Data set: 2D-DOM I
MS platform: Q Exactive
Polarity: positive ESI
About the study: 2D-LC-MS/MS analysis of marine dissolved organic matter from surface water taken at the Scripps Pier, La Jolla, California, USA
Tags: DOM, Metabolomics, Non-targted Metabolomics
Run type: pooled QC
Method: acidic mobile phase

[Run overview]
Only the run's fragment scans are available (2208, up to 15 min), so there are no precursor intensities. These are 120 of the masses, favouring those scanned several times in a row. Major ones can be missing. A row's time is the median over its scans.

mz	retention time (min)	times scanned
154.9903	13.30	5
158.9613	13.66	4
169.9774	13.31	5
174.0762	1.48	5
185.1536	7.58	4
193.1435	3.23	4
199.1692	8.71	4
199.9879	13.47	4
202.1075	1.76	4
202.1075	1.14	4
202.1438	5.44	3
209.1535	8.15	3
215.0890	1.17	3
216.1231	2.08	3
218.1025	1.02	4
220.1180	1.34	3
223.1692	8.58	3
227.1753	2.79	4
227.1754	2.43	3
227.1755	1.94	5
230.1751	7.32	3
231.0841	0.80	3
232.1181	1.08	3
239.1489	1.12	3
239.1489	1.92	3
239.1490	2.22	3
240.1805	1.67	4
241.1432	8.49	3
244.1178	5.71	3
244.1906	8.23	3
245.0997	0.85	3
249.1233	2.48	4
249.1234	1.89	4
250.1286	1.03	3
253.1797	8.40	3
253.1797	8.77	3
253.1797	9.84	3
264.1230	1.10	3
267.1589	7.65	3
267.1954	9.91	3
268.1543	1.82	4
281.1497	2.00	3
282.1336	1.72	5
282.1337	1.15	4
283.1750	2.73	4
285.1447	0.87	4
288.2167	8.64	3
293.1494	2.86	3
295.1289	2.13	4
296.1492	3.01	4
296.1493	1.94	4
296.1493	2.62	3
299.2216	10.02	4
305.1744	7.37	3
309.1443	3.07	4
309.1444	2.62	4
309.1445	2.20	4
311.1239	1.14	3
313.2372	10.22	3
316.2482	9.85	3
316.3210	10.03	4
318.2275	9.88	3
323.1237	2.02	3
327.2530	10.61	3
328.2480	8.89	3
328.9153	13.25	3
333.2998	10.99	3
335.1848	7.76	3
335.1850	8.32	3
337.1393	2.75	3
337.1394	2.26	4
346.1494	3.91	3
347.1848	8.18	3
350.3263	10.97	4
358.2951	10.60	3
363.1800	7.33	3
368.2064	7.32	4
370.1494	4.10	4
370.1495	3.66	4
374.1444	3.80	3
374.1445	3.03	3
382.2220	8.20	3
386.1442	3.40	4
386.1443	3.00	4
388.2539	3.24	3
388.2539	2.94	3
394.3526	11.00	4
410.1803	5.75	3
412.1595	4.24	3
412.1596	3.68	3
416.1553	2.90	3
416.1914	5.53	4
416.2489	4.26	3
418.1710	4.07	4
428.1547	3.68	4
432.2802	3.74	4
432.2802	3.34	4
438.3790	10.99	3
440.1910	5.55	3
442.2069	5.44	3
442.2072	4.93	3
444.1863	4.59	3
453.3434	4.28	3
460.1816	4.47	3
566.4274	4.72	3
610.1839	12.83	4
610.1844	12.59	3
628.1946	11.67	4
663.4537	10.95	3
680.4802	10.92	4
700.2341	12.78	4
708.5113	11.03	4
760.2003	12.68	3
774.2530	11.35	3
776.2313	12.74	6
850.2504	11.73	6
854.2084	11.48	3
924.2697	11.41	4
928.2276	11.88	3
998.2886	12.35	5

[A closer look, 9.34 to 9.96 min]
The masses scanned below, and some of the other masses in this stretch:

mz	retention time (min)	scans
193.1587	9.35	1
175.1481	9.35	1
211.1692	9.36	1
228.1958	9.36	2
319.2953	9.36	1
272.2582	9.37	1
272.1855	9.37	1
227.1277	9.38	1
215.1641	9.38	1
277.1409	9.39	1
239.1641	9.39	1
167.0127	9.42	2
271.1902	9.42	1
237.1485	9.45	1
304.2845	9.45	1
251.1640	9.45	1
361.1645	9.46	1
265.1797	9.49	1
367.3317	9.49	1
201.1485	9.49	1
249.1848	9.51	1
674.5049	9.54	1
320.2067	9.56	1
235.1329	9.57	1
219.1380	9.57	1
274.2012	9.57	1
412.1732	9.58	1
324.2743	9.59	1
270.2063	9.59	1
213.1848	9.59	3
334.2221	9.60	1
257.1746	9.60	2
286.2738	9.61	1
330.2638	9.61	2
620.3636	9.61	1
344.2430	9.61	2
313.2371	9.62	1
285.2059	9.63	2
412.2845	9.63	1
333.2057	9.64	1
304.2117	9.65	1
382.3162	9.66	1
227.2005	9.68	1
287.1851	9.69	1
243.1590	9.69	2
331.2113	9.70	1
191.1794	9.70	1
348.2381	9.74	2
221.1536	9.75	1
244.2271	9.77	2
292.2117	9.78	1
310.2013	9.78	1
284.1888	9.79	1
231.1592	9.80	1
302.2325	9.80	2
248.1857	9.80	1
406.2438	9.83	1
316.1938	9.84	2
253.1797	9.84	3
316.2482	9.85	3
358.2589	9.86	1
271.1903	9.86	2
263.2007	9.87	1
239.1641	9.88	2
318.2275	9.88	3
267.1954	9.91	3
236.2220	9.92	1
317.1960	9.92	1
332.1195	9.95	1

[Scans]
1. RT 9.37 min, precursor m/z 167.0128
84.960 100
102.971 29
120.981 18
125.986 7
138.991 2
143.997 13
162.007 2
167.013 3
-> Likely inorganic or metal-containing ion.

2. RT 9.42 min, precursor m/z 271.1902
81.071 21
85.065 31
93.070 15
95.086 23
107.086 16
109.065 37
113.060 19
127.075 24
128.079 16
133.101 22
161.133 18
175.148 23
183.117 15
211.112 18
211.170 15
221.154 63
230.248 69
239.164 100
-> Ion C15H27O4+, likely [M+H]+ of C15H26O4; structure open.
Peak assignments:
- m/z 81.071 C6H9+ (C9H18O4 lost)
- m/z 85.065 C5H9O+ (C10H18O3 lost)
- m/z 93.070 C7H9+ (C8H18O4 lost)
- m/z 95.086 C7H11+ (C8H16O4 lost)
- m/z 107.086 C8H11+ (C7H16O4 lost)
- m/z 109.065 C7H9O+ (C8H18O3 lost)
- m/z 113.060 C6H9O2+ (C9H18O2 lost)
- m/z 127.075 C7H11O2+ (C8H16O2 lost)
- m/z 133.101 C10H13+
- m/z 161.133 C12H17+
- m/z 175.148 C13H19+
- m/z 183.117 C14H15+
- m/z 211.170 C13H23O2+ (C2H4O2 lost)
- m/z 221.154 C14H21O2+
- m/z 239.164 C14H23O3+ (CH4O lost)
Possible structures for C15H26O4 [M+H]+ (probability):
- methyl 12-acetyloxydodec-10-enoate, COC(=O)CCCCCCCCC=CCOC(C)=O: 0.06
- CC(=O)CCCC(=O)CCCCCCCCC(=O)O (in silico): 0.04
- 12-oxo-12-prop-2-enoxydodecanoic acid, C=CCOC(=O)CCCCCCCCCCC(=O)O: 0.03
- not listed: 0.87

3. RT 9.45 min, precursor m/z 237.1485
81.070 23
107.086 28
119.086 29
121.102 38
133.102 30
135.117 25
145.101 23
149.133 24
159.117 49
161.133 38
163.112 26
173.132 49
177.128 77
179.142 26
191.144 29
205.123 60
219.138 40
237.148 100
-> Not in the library, but it fragments like 6-Oxocativic acid (CC1=CC(=O)C2C(C)(C)CCCC2(C)C1CCC(C)CC(=O)O) offset by -84.0939 = -C6H12. (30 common, 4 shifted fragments) Ion C14H21O3+, neutral C14H20O3. The scaffold is a hypothesis.
Peak assignments:
- m/z 81.070 C6H9+ (C8H12O3 lost)
- m/z 107.086 C8H11+ (C6H10O3 lost)
- m/z 119.086 C9H11+ (C5H10O3 lost)
- m/z 121.102 C9H13+ (C5H8O3 lost)
- m/z 133.102 C10H13+ (C4H8O3 lost)
- m/z 135.117 C10H15+ (C4H6O3 lost)
- m/z 145.101 C11H13+ (C3H8O3 lost)
- m/z 149.133 C11H17+ (C3H4O3 lost)
- m/z 159.117 C12H15+ (C2H6O3 lost)
- m/z 161.133 C12H17+ (C2H4O3 lost)
- m/z 163.112 C11H15O+ (C3H6O2 lost)
- m/z 173.132 C13H17+ (CH2O2 + H2O lost)
- m/z 177.128 C12H17O+ (C2H4O2 lost)
- m/z 191.144 C13H19O+ (CH2O2 lost)
- m/z 219.138 C14H19O2+ (H2O lost)
- m/z 237.148 C14H21O3+ (precursor)

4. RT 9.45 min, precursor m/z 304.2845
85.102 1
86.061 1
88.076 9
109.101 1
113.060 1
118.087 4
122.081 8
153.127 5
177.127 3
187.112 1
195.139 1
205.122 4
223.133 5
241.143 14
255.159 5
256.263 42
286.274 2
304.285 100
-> Composition C17H38NO3+; not identified further.
Peak assignments:
- m/z 88.076 C4H10NO+
- m/z 118.087 C5H12NO2+ (C12H26O lost)
- m/z 122.081 C4H12NO3+ (C13H26 lost)
- m/z 153.127 C10H17O+
- m/z 256.263 C16H34NO+ (CH4O2 lost)
- m/z 304.285 C17H38NO3+ (precursor)
Possible structures for C17H37NO3 [M+H]+ (probability):
- N,N-bis(2-hydroxyethyl)tridecan-1-amine oxide, CCCCCCCCCCCCC[N+]([O-])(CCO)CCO: 0.39
- not listed: 0.61

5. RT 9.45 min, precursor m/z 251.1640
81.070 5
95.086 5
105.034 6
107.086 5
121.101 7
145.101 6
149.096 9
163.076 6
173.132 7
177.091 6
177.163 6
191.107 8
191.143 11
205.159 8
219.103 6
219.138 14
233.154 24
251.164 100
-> Ion C15H23O3+, likely [M+H]+ of C15H22O3; structure open.
Peak assignments:
- m/z 81.070 C6H9+ (C9H14O3 lost)
- m/z 95.086 C7H11+ (C8H12O3 lost)
- m/z 105.034 C7H5O+ (C8H18O2 lost)
- m/z 107.086 C8H11+ (C7H12O3 lost)
- m/z 121.101 C9H13+ (C6H10O3 lost)
- m/z 145.101 C11H13+ (C4H10O3 lost)
- m/z 149.096 C10H13O+ (C5H10O2 lost)
- m/z 163.076 C10H11O2+ (C5H12O lost)
- m/z 173.132 C13H17+ (C2H6O3 lost)
- m/z 177.091 C11H13O2+ (C4H10O lost)
- m/z 177.163 C13H21+ (C2H2O3 lost)
- m/z 191.107 C12H15O2+ (C3H8O lost)
- m/z 191.143 C13H19O+ (C2H4O2 lost)
- m/z 205.159 C14H21O+ (CH2O2 lost)
- m/z 219.138 C14H19O2+ (CH4O lost)
- m/z 233.154 C15H21O2+ (H2O lost)
- m/z 251.164 C15H23O3+ (precursor)

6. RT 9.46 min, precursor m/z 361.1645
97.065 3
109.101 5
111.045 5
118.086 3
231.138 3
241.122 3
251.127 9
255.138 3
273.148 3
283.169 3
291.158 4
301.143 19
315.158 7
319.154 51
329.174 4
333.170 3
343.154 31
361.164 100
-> Ion C20H25O6+, likely [M+H]+ of C20H24O6; structure open.
Peak assignments:
- m/z 97.065 C6H9O+
- m/z 109.101 C8H13+
- m/z 111.045 C6H7O2+
- m/z 231.138 C15H19O2+ (C5H6O4 lost)
- m/z 255.138 C17H19O2+ (C3H6O4 lost)
- m/z 301.143 C18H21O4+ (C2H4O2 lost)
- m/z 319.154 C18H23O5+ (C2H2O lost)
- m/z 361.164 C20H25O6+ (precursor)

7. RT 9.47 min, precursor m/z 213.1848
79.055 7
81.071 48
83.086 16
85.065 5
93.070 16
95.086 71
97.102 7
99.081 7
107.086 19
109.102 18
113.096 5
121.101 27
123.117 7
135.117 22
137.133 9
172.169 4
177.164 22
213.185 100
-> Ion C13H25O2+, likely [M+H]+ of C13H24O2; structure open.
Peak assignments:
- m/z 79.055 C6H7+
- m/z 81.071 C6H9+ (C7H16O2 lost)
- m/z 83.086 C6H11+ (C7H14O2 lost)
- m/z 85.065 C5H9O+ (C8H16O lost)
- m/z 93.070 C7H9+
- m/z 95.086 C7H11+ (C6H14O2 lost)
- m/z 97.102 C7H13+ (C6H12O2 lost)
- m/z 99.081 C6H11O+ (C7H14O lost)
- m/z 107.086 C8H11+
- m/z 109.102 C8H13+ (C5H12O2 lost)
- m/z 113.096 C7H13O+ (C6H12O lost)
- m/z 123.117 C9H15+ (C4H10O2 lost)
- m/z 135.117 C10H15+
- m/z 137.133 C10H17+ (C3H8O2 lost)
- m/z 177.164 C13H21+ (2 H2O lost)
- m/z 213.185 C13H25O2+ (precursor)

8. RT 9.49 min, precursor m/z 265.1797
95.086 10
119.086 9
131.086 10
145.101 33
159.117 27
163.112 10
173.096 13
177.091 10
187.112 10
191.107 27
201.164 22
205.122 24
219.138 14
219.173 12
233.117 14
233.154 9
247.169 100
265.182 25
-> Ion C16H25O3+, likely [M+H]+ of C16H24O3; structure open.
Peak assignments:
- m/z 95.086 C7H11+ (C9H14O3 lost)
- m/z 119.086 C9H11+ (C7H14O3 lost)
- m/z 131.086 C10H11+ (C6H14O3 lost)
- m/z 145.101 C11H13+ (C5H12O3 lost)
- m/z 159.117 C12H15+ (C4H10O3 lost)
- m/z 163.112 C11H15O+ (C5H10O2 lost)
- m/z 177.091 C11H13O2+ (C5H12O lost)
- m/z 187.112 C13H15O+
- m/z 191.107 C12H15O2+ (C4H10O lost)
- m/z 201.164 C15H21+ (CH2O2 + H2O lost)
- m/z 205.122 C13H17O2+ (C3H8O lost)
- m/z 233.154 C15H21O2+ (CH4O lost)
- m/z 247.169 C16H23O2+ (H2O lost)
- m/z 265.182 C16H25O3+ (precursor)

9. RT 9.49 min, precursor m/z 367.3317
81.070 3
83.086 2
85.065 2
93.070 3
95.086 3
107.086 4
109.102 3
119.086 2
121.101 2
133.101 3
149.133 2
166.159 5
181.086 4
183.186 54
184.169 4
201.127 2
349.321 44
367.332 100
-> [M+H]+ of C22H42N2O2, probably 1,13-diazacyclotetracosane-2,14-dione, O=C1CCCCCCCCCCNC(=O)CCCCCCCCCCN1.
Peak assignments:
- m/z 81.070 C6H9+
- m/z 85.065 C5H9O+
- m/z 93.070 C7H9+
- m/z 95.086 C7H11+
- m/z 107.086 C8H11+
- m/z 109.102 C8H13+
- m/z 121.101 C9H13+
- m/z 133.101 C10H13+
- m/z 149.133 C11H17+
- m/z 166.159 C11H20N+
- m/z 183.186 C11H23N2+ (C11H20O2 lost)
- m/z 184.169 C11H22NO+ (C11H21NO lost)
- m/z 367.332 C22H43N2O2+ (precursor)
Possible structures for C22H42N2O2 [M+H]+ (probability):
- 1,13-diazacyclotetracosane-2,14-dione, O=C1CCCCCCCCCCNC(=O)CCCCCCCCCCN1: 0.74
- not listed: 0.26

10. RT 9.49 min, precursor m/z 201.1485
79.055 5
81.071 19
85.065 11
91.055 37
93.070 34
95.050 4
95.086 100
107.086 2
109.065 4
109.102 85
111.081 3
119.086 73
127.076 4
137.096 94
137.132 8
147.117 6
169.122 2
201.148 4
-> Composition C11H21O3+; not identified further.
Peak assignments:
- m/z 79.055 C6H7+
- m/z 81.071 C6H9+ (C5H12O3 lost)
- m/z 85.065 C5H9O+ (C6H12O2 lost)
- m/z 91.055 C7H7+
- m/z 93.070 C7H9+
- m/z 95.086 C7H11+ (C4H10O3 lost)
- m/z 109.102 C8H13+ (C3H8O3 lost)
- m/z 119.086 C9H11+
- m/z 137.096 C9H13O+
- m/z 137.132 C10H17+ (CH2O2 + H2O lost)
- m/z 147.117 C11H15+ (3 H2O lost)
- m/z 201.148 C11H21O3+ (precursor)

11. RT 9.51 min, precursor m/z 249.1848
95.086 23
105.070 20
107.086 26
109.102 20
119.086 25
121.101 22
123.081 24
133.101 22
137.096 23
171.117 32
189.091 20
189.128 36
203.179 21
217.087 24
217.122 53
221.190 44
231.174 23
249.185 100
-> Composition C16H25O2+; not identified further.
Peak assignments:
- m/z 95.086 C7H11+ (C9H14O2 lost)
- m/z 105.070 C8H9+ (C8H16O2 lost)
- m/z 107.086 C8H11+ (C8H14O2 lost)
- m/z 109.102 C8H13+ (C8H12O2 lost)
- m/z 119.086 C9H11+ (C7H14O2 lost)
- m/z 121.101 C9H13+ (C7H12O2 lost)
- m/z 123.081 C8H11O+ (C8H14O lost)
- m/z 133.101 C10H13+ (C6H12O2 lost)
- m/z 137.096 C9H13O+ (C7H12O lost)
- m/z 171.117 C13H15+
- m/z 189.128 C13H17O+ (C3H8O lost)
- m/z 221.190 C15H25O+ (CO lost)
- m/z 249.185 C16H25O2+ (precursor)

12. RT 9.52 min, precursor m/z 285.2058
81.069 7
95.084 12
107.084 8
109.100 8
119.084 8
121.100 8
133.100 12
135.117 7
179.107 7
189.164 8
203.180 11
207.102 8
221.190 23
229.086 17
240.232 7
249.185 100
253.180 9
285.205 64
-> Candidate ion formulas, none certain: C16H29O4+ 0.46. Losses from the precursor: 2 H2O to 249.185, CH2O2 + H2O to 221.190. Fragments with one fitting formula: 135.117 C10H15+.

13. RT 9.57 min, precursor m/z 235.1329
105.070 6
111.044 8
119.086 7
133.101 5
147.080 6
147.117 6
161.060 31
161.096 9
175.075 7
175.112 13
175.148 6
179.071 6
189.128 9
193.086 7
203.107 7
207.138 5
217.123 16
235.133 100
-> Ion C14H19O3+, likely [M+H]+ of C14H18O3; structure open.
Peak assignments:
- m/z 105.070 C8H9+ (C6H10O3 lost)
- m/z 111.044 C6H7O2+ (C8H12O lost)
- m/z 119.086 C9H11+ (C5H8O3 lost)
- m/z 133.101 C10H13+ (C4H6O3 lost)
- m/z 147.080 C10H11O+ (C4H8O2 lost)
- m/z 147.117 C11H15+ (C3H4O3 lost)
- m/z 161.060 C10H9O2+ (C4H10O lost)
- m/z 161.096 C11H13O+ (C3H6O2 lost)
- m/z 175.075 C11H11O2+ (C3H8O lost)
- m/z 175.112 C12H15O+ (C2H4O2 lost)
- m/z 179.071 C10H11O3+ (C4H8 lost)
- m/z 189.128 C13H17O+ (CH2O2 lost)
- m/z 193.086 C11H13O3+ (C3H6 lost)
- m/z 203.107 C13H15O2+ (CH4O lost)
- m/z 207.138 C13H19O2+ (CO lost)
- m/z 217.123 C14H17O2+ (H2O lost)
- m/z 235.133 C14H19O3+ (precursor)

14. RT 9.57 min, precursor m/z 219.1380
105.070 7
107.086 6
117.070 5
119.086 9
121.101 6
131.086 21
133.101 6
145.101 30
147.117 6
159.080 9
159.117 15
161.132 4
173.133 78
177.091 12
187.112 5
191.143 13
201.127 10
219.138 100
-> Composition C14H19O2+; not identified further.
Peak assignments:
- m/z 105.070 C8H9+ (C6H10O2 lost)
- m/z 107.086 C8H11+ (C6H8O2 lost)
- m/z 117.070 C9H9+ (C5H10O2 lost)
- m/z 119.086 C9H11+ (C5H8O2 lost)
- m/z 121.101 C9H13+ (C5H6O2 lost)
- m/z 131.086 C10H11+ (C4H8O2 lost)
- m/z 133.101 C10H13+ (C4H6O2 lost)
- m/z 145.101 C11H13+ (C3H6O2 lost)
- m/z 147.117 C11H15+ (C3H4O2 lost)
- m/z 159.080 C11H11O+ (C3H8O lost)
- m/z 159.117 C12H15+ (C2H4O2 lost)
- m/z 161.132 C12H17+ (C2H2O2 lost)
- m/z 173.133 C13H17+ (CH2O2 lost)
- m/z 177.091 C11H13O2+ (C3H6 lost)
- m/z 187.112 C13H15O+ (CH4O lost)
- m/z 191.143 C13H19O+ (CO lost)
- m/z 219.138 C14H19O2+ (precursor)

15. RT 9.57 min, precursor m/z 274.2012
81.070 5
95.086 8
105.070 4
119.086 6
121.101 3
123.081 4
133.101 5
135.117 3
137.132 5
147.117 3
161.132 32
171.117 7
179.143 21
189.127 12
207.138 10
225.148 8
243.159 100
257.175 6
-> Ion C14H28NO4+, likely [M+NH4]+ of C14H24O4; structure open.
Peak assignments:
- m/z 81.070 C6H9+ (C8H19NO4 lost)
- m/z 95.086 C7H11+ (C7H17NO4 lost)
- m/z 119.086 C9H11+
- m/z 123.081 C8H11O+
- m/z 133.101 C10H13+
- m/z 137.132 C10H17+ (C4H11NO4 lost)
- m/z 161.132 C12H17+
- m/z 171.117 C13H15+
- m/z 179.143 C12H19O+
- m/z 189.127 C13H17O+
- m/z 207.138 C13H19O2+
- m/z 225.148 C13H21O3+
- m/z 243.159 C13H23O4+ (CH5N lost)
- m/z 257.175 C14H25O4+ (NH3 lost)

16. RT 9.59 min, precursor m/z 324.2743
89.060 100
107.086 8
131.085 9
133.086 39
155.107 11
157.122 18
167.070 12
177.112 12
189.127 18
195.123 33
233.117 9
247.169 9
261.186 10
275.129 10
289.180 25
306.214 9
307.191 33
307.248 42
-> Ion C16H38NO5+, likely [M+NH4]+ of C16H34O5; structure open.
Peak assignments:
- m/z 89.060 C4H9O2+
- m/z 107.086 C8H11+
- m/z 131.085 C10H11+
- m/z 133.086 C6H13O3+
- m/z 155.107 C9H15O2+
- m/z 177.112 C8H17O4+
- m/z 195.123 C8H19O5+ (C8H19N lost)
- m/z 307.248 C16H35O5+ (NH3 lost)
Possible structures for C16H34O5 [M+NH4]+ (probability):
- CCCCCCCCOCCOCCOCCOCCO: 0.12
- not listed: 0.88

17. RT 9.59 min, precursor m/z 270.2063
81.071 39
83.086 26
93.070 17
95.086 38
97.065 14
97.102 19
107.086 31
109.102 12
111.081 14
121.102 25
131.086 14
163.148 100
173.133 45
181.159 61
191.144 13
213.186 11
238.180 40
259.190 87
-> Composition C15H28NO3+; not identified further.
Peak assignments:
- m/z 81.071 C6H9+ (C9H19NO3 lost)
- m/z 83.086 C6H11+ (C9H17NO3 lost)
- m/z 93.070 C7H9+ (C8H19NO3 lost)
- m/z 95.086 C7H11+ (C8H17NO3 lost)
- m/z 97.065 C6H9O+ (C9H19NO2 lost)
- m/z 97.102 C7H13+ (C8H15NO3 lost)
- m/z 107.086 C8H11+ (C7H17NO3 lost)
- m/z 109.102 C8H13+ (C7H15NO3 lost)
- m/z 111.081 C7H11O+ (C8H17NO2 lost)
- m/z 121.102 C9H13+ (C6H15NO3 lost)
- m/z 131.086 C10H11+
- m/z 163.148 C12H19+ (C3H9NO3 lost)
- m/z 173.133 C13H17+
- m/z 181.159 C12H21O+ (C3H7NO2 lost)
- m/z 191.144 C13H19O+
- m/z 213.186 C13H25O2+ (C2H3NO lost)
- m/z 238.180 C14H24NO2+ (CH4O lost)

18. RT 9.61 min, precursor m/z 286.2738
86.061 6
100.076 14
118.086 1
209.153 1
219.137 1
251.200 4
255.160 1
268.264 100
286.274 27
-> Ion C17H36NO2+, likely [M+H]+ of C17H35NO2; structure open.
Peak assignments:
- m/z 86.061 C4H8NO+
- m/z 100.076 C5H10NO+ (C12H26O lost)
- m/z 268.264 C17H34NO+ (H2O lost)
- m/z 286.274 C17H36NO2+ (precursor)

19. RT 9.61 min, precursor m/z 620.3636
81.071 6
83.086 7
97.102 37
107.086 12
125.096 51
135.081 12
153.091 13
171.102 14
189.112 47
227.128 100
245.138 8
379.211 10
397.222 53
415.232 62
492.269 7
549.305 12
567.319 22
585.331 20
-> Tentative composition C30H54NO12+.
Peak assignments:
- m/z 81.071 C6H9+
- m/z 83.086 C6H11+
- m/z 97.102 C7H13+
- m/z 107.086 C8H11+
- m/z 125.096 C8H13O+
- m/z 135.081 C9H11O+
- m/z 153.091 C9H13O2+
- m/z 171.102 C9H15O3+
- m/z 189.112 C9H17O4+
- m/z 227.128 C12H19O4+
- m/z 567.319 C30H47O10+ (2 H2O + NH3 lost)
- m/z 585.331 C30H49O11+ (H2O + NH3 lost)

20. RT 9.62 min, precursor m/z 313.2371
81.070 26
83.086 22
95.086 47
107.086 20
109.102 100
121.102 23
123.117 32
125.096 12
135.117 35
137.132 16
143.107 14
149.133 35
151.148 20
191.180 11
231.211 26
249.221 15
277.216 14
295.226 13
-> Composition C18H33O4+; not identified further.
Peak assignments:
- m/z 81.070 C6H9+
- m/z 83.086 C6H11+
- m/z 95.086 C7H11+
- m/z 107.086 C8H11+
- m/z 109.102 C8H13+
- m/z 121.102 C9H13+ (C9H20O4 lost)
- m/z 123.117 C9H15+ (C9H18O4 lost)
- m/z 125.096 C8H13O+ (C10H20O3 lost)
- m/z 135.117 C10H15+ (C8H18O4 lost)
- m/z 137.132 C10H17+ (C8H16O4 lost)
- m/z 143.107 C8H15O2+ (C10H18O2 lost)
- m/z 149.133 C11H17+ (C7H16O4 lost)
- m/z 151.148 C11H19+ (C7H14O4 lost)
- m/z 191.180 C14H23+ (C4H10O4 lost)
- m/z 231.211 C17H27+
- m/z 249.221 C17H29O+ (CH2O2 + H2O lost)

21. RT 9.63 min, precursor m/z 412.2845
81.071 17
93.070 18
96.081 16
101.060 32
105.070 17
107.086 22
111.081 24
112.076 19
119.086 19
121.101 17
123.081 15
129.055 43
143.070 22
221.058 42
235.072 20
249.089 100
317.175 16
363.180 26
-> Composition C26H38NO3+; not identified further. This scan alone may not settle the call.
Peak assignments:
- m/z 81.071 C6H9+
- m/z 93.070 C7H9+
- m/z 96.081 C6H10N+
- m/z 101.060 C5H9O2+
- m/z 105.070 C8H9+
- m/z 107.086 C8H11+
- m/z 111.081 C7H11O+
- m/z 112.076 C6H10NO+
- m/z 119.086 C9H11+
- m/z 121.101 C9H13+
- m/z 123.081 C8H11O+
- m/z 129.055 C6H9O3+
- m/z 143.070 C7H11O3+

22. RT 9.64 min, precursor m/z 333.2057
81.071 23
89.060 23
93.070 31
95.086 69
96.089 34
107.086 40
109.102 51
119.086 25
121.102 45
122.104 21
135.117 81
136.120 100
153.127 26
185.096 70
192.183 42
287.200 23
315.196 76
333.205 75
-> Ion C20H29O4+, likely [M+H]+ of C20H28O4; structure open.
Peak assignments:
- m/z 81.071 C6H9+
- m/z 93.070 C7H9+
- m/z 95.086 C7H11+
- m/z 107.086 C8H11+
- m/z 109.102 C8H13+
- m/z 119.086 C9H11+
- m/z 121.102 C9H13+
- m/z 135.117 C10H15+ (C10H14O4 lost)
- m/z 153.127 C10H17O+ (C10H12O3 lost)
- m/z 185.096 C13H13O+ (C7H16O3 lost)
- m/z 315.196 C20H27O3+ (H2O lost)
- m/z 333.205 C20H29O4+ (precursor)

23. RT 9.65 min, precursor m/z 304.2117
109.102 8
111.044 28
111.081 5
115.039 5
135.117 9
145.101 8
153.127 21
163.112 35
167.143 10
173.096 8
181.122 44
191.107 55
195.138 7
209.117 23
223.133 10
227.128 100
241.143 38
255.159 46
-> Ion C15H30NO5+, likely [M+NH4]+ of C15H26O5; structure open.
Peak assignments:
- m/z 109.102 C8H13+ (C7H17NO5 lost)
- m/z 111.044 C6H7O2+
- m/z 111.081 C7H11O+ (C8H19NO4 lost)
- m/z 115.039 C5H7O3+ (C10H23NO2 lost)
- m/z 135.117 C10H15+
- m/z 145.101 C11H13+
- m/z 153.127 C10H17O+ (C5H13NO4 lost)
- m/z 163.112 C11H15O+
- m/z 167.143 C11H19O+ (C4H11NO4 lost)
- m/z 173.096 C12H13O+
- m/z 191.107 C12H15O2+
- m/z 195.138 C12H19O2+
- m/z 209.117 C12H17O3+
- m/z 223.133 C13H19O3+
- m/z 227.128 C12H19O4+
- m/z 241.143 C13H21O4+
- m/z 255.159 C14H23O4+

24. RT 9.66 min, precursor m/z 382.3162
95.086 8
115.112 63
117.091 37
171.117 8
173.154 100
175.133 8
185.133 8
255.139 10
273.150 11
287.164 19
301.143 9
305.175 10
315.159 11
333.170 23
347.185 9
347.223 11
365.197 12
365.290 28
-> Ion C19H44NO6+, likely [M+NH4]+ of C19H40O6; structure open. Class: Organooxygen compounds.
Peak assignments:
- m/z 95.086 C7H11+
- m/z 115.112 C7H15O+
- m/z 117.091 C6H13O2+
- m/z 171.117 C13H15+
- m/z 173.154 C10H21O2+
- m/z 175.133 C9H19O3+
- m/z 185.133 C14H17+
- m/z 365.290 C19H41O6+ (NH3 lost)

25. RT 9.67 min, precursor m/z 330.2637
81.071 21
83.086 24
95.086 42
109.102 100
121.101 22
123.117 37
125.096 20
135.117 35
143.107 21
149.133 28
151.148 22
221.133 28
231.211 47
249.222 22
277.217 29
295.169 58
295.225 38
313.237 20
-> Ion C18H36NO4+, likely [M+NH4]+ of C18H32O4; structure open.
Peak assignments:
- m/z 81.071 C6H9+
- m/z 83.086 C6H11+
- m/z 95.086 C7H11+
- m/z 109.102 C8H13+
- m/z 121.101 C9H13+
- m/z 123.117 C9H15+
- m/z 125.096 C8H13O+
- m/z 135.117 C10H15+
- m/z 143.107 C8H15O2+ (C10H21NO2 lost)
- m/z 149.133 C11H17+
- m/z 151.148 C11H19+ (C7H17NO4 lost)
- m/z 231.211 C17H27+
- m/z 249.222 C17H29O+
- m/z 277.217 C18H29O2+ (2 H2O + NH3 lost)

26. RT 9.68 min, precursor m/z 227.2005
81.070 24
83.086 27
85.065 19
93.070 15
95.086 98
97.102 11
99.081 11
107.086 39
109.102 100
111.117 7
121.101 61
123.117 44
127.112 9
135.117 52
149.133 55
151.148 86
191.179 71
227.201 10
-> Composition C14H27O2+; not identified further.
Peak assignments:
- m/z 81.070 C6H9+ (C8H18O2 lost)
- m/z 83.086 C6H11+ (C8H16O2 lost)
- m/z 85.065 C5H9O+ (C9H18O lost)
- m/z 93.070 C7H9+
- m/z 95.086 C7H11+ (C7H16O2 lost)
- m/z 97.102 C7H13+ (C7H14O2 lost)
- m/z 99.081 C6H11O+ (C8H16O lost)
- m/z 107.086 C8H11+
- m/z 109.102 C8H13+ (C6H14O2 lost)
- m/z 111.117 C8H15+ (C6H12O2 lost)
- m/z 121.101 C9H13+
- m/z 123.117 C9H15+ (C5H12O2 lost)
- m/z 127.112 C8H15O+ (C6H12O lost)
- m/z 149.133 C11H17+
- m/z 151.148 C11H19+ (C3H8O2 lost)
- m/z 191.179 C14H23+ (2 H2O lost)
- m/z 227.201 C14H27O2+ (precursor)

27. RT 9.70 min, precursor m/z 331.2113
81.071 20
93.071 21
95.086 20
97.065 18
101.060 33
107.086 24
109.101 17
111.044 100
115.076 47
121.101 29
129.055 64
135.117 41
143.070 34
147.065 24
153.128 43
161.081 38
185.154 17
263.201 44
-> Ion C17H31O6+, likely [M+H]+ of C17H30O6; structure open. Class: Fatty Acyls.
Peak assignments:
- m/z 81.071 C6H9+
- m/z 93.071 C7H9+
- m/z 95.086 C7H11+
- m/z 97.065 C6H9O+
- m/z 101.060 C5H9O2+
- m/z 107.086 C8H11+
- m/z 109.101 C8H13+
- m/z 111.044 C6H7O2+
- m/z 115.076 C6H11O2+
- m/z 121.101 C9H13+
- m/z 129.055 C6H9O3+
- m/z 135.117 C10H15+ (C7H16O6 lost)
- m/z 143.070 C7H11O3+ (C10H20O3 lost)
- m/z 147.065 C6H11O4+ (C11H20O2 lost)
- m/z 153.128 C10H17O+ (C7H14O5 lost)
- m/z 161.081 C7H13O4+ (C10H18O2 lost)
- m/z 185.154 C11H21O2+ (C6H10O4 lost)

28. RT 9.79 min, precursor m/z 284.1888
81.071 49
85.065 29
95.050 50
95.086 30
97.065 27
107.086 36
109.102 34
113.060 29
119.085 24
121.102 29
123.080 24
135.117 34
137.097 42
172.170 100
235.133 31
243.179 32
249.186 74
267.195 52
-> Fragments with one fitting formula: 135.117 C10H15+, 119.085 C9H11+, 109.102 C8H13+, 107.086 C8H11+, 95.086 C7H11+, 81.071 C6H9+.

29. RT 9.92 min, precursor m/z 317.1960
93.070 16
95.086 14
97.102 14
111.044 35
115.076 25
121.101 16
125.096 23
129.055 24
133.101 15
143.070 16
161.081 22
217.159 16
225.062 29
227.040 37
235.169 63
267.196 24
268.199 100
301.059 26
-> Ion C16H29O6+, likely [M+H]+ of C16H28O6; structure open.
Peak assignments:
- m/z 93.070 C7H9+
- m/z 95.086 C7H11+
- m/z 97.102 C7H13+
- m/z 111.044 C6H7O2+
- m/z 115.076 C6H11O2+
- m/z 121.101 C9H13+ (C7H16O6 lost)
- m/z 125.096 C8H13O+ (C8H16O5 lost)
- m/z 129.055 C6H9O3+ (C10H20O3 lost)
- m/z 133.101 C10H13+
- m/z 143.070 C7H11O3+ (C9H18O3 lost)
- m/z 161.081 C7H13O4+ (C9H16O2 lost)
- m/z 217.159 C15H21O+
- m/z 235.169 C15H23O2+

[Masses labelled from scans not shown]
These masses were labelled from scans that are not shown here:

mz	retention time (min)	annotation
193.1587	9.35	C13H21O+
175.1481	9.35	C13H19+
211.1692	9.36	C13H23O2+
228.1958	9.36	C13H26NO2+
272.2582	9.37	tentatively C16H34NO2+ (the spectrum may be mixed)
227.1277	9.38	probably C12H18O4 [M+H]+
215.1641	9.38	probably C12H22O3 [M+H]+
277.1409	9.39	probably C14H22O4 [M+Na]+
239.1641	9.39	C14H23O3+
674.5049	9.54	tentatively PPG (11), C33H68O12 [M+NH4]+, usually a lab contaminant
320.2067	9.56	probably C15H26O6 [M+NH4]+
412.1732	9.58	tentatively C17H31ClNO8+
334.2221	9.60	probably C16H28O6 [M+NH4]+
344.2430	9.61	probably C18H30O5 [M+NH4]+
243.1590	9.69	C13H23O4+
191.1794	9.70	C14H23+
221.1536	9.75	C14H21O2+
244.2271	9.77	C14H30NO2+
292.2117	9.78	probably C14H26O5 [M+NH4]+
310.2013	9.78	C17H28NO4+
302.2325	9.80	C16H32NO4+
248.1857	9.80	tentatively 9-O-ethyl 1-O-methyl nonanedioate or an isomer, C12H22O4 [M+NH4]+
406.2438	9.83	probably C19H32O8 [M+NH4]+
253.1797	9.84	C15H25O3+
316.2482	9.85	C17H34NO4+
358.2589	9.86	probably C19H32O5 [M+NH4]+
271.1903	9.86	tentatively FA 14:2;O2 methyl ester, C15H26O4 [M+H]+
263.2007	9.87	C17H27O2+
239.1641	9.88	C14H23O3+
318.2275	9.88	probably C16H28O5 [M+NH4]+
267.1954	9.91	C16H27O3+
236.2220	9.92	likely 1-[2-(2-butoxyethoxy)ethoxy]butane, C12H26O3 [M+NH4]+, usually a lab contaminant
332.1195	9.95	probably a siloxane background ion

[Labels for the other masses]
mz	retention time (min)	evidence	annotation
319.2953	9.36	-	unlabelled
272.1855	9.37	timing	probably [M+NH4]+ of the molecule that gives 277.1409 (C14H22O4)
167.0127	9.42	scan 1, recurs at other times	probably an inorganic or metal-containing ion (perhaps background, or a peak's tail)
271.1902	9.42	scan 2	probably C15H26O4 [M+H]+
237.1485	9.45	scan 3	C14H21O3+
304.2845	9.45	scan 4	C17H38NO3+
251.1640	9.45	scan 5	probably C15H22O3 [M+H]+
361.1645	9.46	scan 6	probably C20H24O6 [M+H]+
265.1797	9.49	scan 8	probably C16H24O3 [M+H]+
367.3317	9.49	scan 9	likely 1,13-diazacyclotetracosane-2,14-dione, C22H42N2O2 [M+H]+, usually a lab contaminant
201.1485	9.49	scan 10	C11H21O3+
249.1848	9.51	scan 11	C16H25O2+
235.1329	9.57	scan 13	probably C14H18O3 [M+H]+
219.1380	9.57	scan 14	C14H19O2+
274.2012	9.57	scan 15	probably C14H24O4 [M+NH4]+
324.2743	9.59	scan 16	probably C16H34O5 [M+NH4]+
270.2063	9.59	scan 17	C15H28NO3+
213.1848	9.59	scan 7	probably C13H24O2 [M+H]+
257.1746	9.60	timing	probably [M+H]+ of the molecule that gives 274.2012 (C14H24O4)
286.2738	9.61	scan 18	probably C17H35NO2 [M+H]+
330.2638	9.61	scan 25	probably C18H32O4 [M+NH4]+
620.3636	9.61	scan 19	tentatively C30H54NO12+
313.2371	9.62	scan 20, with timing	probably [M+H]+ of the molecule that gives 330.2638 (C18H32O4)
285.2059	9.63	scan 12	unlabelled
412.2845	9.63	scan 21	probably C26H38NO3+
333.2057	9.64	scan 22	probably C20H28O4 [M+H]+
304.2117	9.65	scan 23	probably C15H26O5 [M+NH4]+
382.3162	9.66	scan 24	probably C19H40O6 [M+NH4]+
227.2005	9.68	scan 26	C14H27O2+
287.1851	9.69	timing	probably [M+H]+ of the molecule that gives 304.2117 (C15H26O5)
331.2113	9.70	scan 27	probably C17H30O6 [M+H]+
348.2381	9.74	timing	probably [M+NH4]+ of the molecule that gives 331.2113 (C17H30O6)
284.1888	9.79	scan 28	unlabelled
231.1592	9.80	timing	probably [M+H]+ of the molecule that gives 248.1857 (tentatively 9-O-ethyl 1-O-methyl nonanedioate or an isomer)
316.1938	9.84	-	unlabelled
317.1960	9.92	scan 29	probably C16H28O6 [M+H]+

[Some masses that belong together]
- At 9.39 min, 2 masses probably come from one molecule, C14H22O4: 277.1409 [M+Na]+ and 272.1855 [M+NH4]+.
- At 9.57 min, 2 masses probably come from one molecule, C14H24O4: 274.2012 [M+NH4]+ and 257.1746 [M+H]+.
- At 9.61 min, 2 masses probably come from one molecule, C18H32O4: 330.2638 [M+NH4]+ and 313.2371 [M+H]+.
- At 9.65 min, 2 masses probably come from one molecule, C15H26O5: 304.2117 [M+NH4]+ and 287.1851 [M+H]+.
- At 9.70 min, 2 masses probably come from one molecule, C17H30O6: 331.2113 [M+H]+ and 348.2381 [M+NH4]+.
- At 9.80 min, 2 masses probably come from one molecule, tentatively 9-O-ethyl 1-O-methyl nonanedioate or an isomer (C12H22O4): 248.1857 [M+NH4]+ and 231.1592 [M+H]+.